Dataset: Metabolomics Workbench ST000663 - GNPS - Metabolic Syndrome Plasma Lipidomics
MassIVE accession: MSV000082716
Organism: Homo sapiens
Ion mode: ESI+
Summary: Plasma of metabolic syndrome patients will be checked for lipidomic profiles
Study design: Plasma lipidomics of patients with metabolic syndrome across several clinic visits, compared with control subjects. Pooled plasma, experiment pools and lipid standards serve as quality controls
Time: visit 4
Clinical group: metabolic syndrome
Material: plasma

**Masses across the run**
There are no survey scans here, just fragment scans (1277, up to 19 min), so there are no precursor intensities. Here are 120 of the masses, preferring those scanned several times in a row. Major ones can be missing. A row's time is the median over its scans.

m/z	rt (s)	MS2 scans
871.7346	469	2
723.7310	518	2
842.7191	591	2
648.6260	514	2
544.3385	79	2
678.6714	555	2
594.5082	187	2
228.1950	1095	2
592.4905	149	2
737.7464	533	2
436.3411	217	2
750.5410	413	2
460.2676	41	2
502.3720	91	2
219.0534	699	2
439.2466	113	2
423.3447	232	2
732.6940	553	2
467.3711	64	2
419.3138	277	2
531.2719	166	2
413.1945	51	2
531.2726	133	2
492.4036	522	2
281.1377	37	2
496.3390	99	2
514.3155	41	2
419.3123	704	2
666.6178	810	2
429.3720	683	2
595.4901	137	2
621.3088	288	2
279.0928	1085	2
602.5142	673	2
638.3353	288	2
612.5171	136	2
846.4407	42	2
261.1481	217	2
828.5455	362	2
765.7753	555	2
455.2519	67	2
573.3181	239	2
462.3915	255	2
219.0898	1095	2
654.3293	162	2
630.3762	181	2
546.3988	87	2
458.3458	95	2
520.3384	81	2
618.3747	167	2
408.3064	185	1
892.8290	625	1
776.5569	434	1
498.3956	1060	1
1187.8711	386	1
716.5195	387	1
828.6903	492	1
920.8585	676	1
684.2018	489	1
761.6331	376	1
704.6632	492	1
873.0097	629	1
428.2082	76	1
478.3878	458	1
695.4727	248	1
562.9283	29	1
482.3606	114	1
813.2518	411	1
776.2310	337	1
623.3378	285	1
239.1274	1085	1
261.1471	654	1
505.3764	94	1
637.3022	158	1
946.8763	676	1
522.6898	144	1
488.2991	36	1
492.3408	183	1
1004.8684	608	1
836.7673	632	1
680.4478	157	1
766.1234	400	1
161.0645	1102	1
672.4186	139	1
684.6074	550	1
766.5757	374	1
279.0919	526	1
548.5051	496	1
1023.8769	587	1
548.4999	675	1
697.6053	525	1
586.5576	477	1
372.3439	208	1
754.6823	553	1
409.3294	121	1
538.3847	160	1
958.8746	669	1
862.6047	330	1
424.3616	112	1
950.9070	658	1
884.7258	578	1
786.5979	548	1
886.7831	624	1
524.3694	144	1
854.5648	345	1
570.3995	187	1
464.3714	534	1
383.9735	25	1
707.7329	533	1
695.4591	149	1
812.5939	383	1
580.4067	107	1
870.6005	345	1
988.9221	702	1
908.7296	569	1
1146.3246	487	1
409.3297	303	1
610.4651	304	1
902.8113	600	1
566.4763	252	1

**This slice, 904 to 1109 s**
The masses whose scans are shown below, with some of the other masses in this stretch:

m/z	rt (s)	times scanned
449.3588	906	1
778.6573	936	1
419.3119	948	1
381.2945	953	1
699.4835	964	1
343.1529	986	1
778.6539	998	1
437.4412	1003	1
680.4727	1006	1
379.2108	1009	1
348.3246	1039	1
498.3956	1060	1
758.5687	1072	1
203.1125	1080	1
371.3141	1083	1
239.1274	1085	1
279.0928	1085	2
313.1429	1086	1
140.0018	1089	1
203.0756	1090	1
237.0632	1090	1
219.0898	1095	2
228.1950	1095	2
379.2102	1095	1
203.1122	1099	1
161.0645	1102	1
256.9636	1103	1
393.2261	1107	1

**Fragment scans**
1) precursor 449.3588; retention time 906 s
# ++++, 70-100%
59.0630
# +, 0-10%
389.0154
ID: Ion formula C26H50NaO4+; adduct and structure open. Another ion of the same compound would help confirm this.

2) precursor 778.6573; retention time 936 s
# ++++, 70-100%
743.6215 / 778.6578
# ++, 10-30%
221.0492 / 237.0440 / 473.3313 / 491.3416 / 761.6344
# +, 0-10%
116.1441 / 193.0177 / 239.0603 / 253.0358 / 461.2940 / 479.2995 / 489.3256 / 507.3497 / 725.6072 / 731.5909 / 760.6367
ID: Losses from the precursor: NH3 to 761.6344, H2O + NH3 to 743.6215. No formula scored well. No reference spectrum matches.

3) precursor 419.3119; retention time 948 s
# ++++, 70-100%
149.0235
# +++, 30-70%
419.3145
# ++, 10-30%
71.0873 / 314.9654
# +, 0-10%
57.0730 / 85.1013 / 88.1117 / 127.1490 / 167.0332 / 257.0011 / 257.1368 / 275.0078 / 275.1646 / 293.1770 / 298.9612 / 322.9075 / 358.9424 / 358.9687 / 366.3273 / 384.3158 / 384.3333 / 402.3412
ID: Best ion formula, uncertain: C26H43O4+. This spectrum alone may not be enough to confirm it.
Possible structures for C26H42O4 [M+H]+ (probability):
- Diisononyl phthalate, CC(C)CCCCCCOC(=O)c1ccccc1C(=O)OCCCCCCC(C)C (21%)
- Bis(3,5,5-trimethylhexyl) phthalate, CC(CCOC(=O)c1ccccc1C(=O)OCCC(C)CC(C)(C)C)CC(C)(C)C (5%)
- other (74%)
Peak assignments:
- 419.3145: C26H43O4+ precursor
- 293.1770: C17H25O4+
- 275.1646: C17H23O3+
- 167.0332: C8H7O4+
- 149.0235: C8H5O3+
- 127.1490: C9H19+
- 85.1013: C6H13+

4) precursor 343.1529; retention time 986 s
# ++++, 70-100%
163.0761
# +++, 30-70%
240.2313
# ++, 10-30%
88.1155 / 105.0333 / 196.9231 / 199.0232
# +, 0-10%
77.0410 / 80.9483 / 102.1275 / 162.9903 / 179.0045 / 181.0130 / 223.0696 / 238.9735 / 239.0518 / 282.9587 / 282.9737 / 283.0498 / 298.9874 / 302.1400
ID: Tentatively Di(propylene glycol) dibenzoate, CC(COCC(C)OC(=O)c1ccccc1)OC(=O)c1ccccc1 (C20H22O5, [M+H]+).
Possible structures for C20H22O5 [M+H]+ (probability):
- Di(propylene glycol) dibenzoate, CC(COCC(C)OC(=O)c1ccccc1)OC(=O)c1ccccc1 (70%)
- 2-(2-benzoyloxypropoxy)propyl benzoate, CC(COC(=O)c1ccccc1)OCC(C)OC(=O)c1ccccc1 (10%)
- 3-(3-benzoyloxypropoxy)propyl benzoate, O=C(OCCCOCCCOC(=O)c1ccccc1)c1ccccc1 (7%)
- other (13%)
Peak assignments:
- 181.0130: C8H5O5+
- 163.0761: C10H11O2+
- 105.0333: C7H5O+

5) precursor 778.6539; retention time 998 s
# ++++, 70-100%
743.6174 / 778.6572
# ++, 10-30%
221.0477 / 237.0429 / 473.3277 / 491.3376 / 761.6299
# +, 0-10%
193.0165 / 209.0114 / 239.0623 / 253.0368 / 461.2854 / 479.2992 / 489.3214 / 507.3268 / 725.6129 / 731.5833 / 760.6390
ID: Losses from the precursor: NH3 to 761.6299, H2O + NH3 to 743.6174. No formula scored well. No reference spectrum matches.

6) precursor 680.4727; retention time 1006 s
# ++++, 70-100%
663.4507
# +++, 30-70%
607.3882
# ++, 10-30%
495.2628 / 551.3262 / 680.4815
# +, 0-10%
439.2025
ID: Likely Tris(2,4-di-tert-butylphenyl)phosphate, CC(C)(C)c1ccc(OP(=O)(Oc2ccc(C(C)(C)C)cc2C(C)(C)C)Oc2ccc(C(C)(C)C)cc2C(C)(C)C)c(C(C)(C)C)c1 or a close isomer (C42H63O4P, [M+NH4]+). Likely class: Organic phosphoric acids and derivatives.
Possible structures for C42H63O4P [M+NH4]+ (probability):
- Tris(2,4-di-tert-butylphenyl)phosphate, CC(C)(C)c1ccc(OP(=O)(Oc2ccc(C(C)(C)C)cc2C(C)(C)C)Oc2ccc(C(C)(C)C)cc2C(C)(C)C)c(C(C)(C)C)c1 (36%)
- tris(3,5-ditert-butylphenyl) phosphate, CC(C)(C)c1cc(OP(=O)(Oc2cc(C(C)(C)C)cc(C(C)(C)C)c2)Oc2cc(C(C)(C)C)cc(C(C)(C)C)c2)cc(C(C)(C)C)c1 (4%)
- other (60%)
Peak assignments:
- 680.4815: C42H67NO4P+ precursor
- 663.4507: C42H64O4P+
- 607.3882: C38H56O4P+
- 551.3262: C34H48O4P+
- 439.2025: C26H32O4P+

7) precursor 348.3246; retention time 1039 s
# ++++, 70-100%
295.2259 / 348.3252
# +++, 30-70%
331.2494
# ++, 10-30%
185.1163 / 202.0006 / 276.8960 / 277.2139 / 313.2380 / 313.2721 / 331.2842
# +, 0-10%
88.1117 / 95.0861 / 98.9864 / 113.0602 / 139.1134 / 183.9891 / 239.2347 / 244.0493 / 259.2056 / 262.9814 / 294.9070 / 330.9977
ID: Best ion formula, uncertain: C23H42NO+. This spectrum alone may not be enough to confirm it. Some main peaks are unassigned, so the spectrum may be mixed.

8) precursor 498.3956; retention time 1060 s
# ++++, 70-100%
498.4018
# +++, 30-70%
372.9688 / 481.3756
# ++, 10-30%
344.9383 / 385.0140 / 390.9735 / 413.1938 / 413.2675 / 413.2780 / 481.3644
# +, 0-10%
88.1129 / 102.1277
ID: By mass alone: 102.1277 C6H16N+, 88.1129 C5H14N+. No formula scored well. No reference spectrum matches.

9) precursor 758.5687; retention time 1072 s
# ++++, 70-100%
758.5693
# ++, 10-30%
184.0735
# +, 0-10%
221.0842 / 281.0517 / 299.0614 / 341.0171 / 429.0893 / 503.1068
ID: phosphatidylcholine; PC 34:2; C42H80NO8P; [M+H]+. Sum composition; the individual chains are not resolved.
Peak assignments:
- 758.5693: C42H81NO8P+ precursor
- 184.0735: C5H15NO4P+

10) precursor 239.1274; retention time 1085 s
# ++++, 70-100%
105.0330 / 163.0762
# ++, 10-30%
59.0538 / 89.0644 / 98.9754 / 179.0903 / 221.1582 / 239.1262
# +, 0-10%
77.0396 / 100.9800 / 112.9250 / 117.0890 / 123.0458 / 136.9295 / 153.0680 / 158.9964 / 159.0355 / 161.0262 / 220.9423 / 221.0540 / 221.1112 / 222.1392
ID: By mass alone: 77.0396 C6H5+. Formula candidates: C13H19O4+, score 0.29. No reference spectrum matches.

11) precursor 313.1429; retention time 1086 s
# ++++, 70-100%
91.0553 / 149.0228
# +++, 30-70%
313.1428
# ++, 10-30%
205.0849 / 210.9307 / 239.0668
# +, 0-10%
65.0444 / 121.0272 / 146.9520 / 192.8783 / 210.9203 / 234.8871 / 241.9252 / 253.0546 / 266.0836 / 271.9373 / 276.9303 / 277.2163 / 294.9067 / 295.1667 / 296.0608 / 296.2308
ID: Likely Benzyl butyl phthalate, CCCCOC(=O)c1ccccc1C(=O)OCc1ccccc1 or a close isomer (C19H20O4, [M+H]+). Likely class: Benzene and substituted derivatives. A better scan would help confirm this.
Peak assignments:
- 313.1428: C19H21O4+ precursor
- 205.0849: C12H13O3+
- 149.0228: C8H5O3+
- 91.0553: C7H7+

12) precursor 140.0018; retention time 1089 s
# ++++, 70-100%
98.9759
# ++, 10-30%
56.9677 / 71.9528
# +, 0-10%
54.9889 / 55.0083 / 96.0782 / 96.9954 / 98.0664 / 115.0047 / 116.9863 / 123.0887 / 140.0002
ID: Reads as inorganic or metal-containing ion.

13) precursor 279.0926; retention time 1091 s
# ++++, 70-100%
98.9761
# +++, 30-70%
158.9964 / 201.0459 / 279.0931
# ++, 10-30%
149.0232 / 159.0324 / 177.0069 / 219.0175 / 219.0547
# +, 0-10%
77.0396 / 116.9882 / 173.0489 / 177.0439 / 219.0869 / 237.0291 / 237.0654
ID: Ion formula C18H16OP+; adduct and structure open. Some main peaks are unassigned, so the spectrum may be mixed.

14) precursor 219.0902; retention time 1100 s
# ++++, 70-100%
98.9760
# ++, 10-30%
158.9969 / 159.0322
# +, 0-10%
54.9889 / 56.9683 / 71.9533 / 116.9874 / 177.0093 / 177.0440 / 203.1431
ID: Reads as metal adduct ion.

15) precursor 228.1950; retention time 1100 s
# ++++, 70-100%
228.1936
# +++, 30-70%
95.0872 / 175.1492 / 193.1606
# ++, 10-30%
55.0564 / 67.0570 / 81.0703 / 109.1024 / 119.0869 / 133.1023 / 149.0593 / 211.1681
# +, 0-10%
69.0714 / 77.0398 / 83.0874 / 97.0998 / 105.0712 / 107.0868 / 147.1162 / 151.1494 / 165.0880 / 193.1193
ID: By mass alone: 81.0703 C6H9+. No formula scored well. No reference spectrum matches.

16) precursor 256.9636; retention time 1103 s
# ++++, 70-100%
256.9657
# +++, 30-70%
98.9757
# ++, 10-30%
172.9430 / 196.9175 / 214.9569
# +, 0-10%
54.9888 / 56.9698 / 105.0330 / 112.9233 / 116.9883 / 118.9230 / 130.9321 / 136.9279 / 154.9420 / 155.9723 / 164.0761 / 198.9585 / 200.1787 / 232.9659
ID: Reads as inorganic or metal-containing ion.

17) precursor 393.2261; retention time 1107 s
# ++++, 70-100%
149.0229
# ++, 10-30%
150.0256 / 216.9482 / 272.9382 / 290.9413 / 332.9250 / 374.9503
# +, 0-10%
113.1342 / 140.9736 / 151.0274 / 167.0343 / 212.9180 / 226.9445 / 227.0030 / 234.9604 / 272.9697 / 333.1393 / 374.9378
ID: Likely formula C22H32O6 ([M+H]+, ion C22H33O6+).

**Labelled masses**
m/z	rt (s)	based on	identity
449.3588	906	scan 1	probably C26H50NaO4+
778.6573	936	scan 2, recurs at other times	not assigned (perhaps background, or a peak's tail)
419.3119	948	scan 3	tentatively C26H43O4+
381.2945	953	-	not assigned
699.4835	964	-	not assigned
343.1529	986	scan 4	tentatively Di(propylene glycol) dibenzoate, C20H22O5 [M+H]+, usually a lab contaminant
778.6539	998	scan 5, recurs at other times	not assigned (perhaps background, or a peak's tail)
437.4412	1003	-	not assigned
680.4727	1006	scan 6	likely Tris(2,4-di-tert-butylphenyl)phosphate or an isomer, C42H63O4P [M+NH4]+, usually a lab contaminant
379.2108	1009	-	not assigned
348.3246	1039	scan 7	tentatively C23H42NO+ (the spectrum may be mixed)
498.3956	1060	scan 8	not assigned
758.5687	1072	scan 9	PC 34:2, C42H80NO8P [M+H]+
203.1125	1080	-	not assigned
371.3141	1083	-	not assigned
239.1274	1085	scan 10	not assigned
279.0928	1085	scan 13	probably C18H16OP+ (the spectrum may be mixed)
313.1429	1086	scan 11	likely Benzyl butyl phthalate or an isomer, C19H20O4 [M+H]+, usually a lab contaminant
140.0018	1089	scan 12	probably an inorganic or metal-containing ion
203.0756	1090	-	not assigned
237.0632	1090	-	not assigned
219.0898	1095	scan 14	probably a metal adduct ion
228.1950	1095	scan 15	not assigned
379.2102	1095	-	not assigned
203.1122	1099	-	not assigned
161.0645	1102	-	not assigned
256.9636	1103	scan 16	probably an inorganic or metal-containing ion
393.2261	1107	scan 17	probably C22H32O6 [M+H]+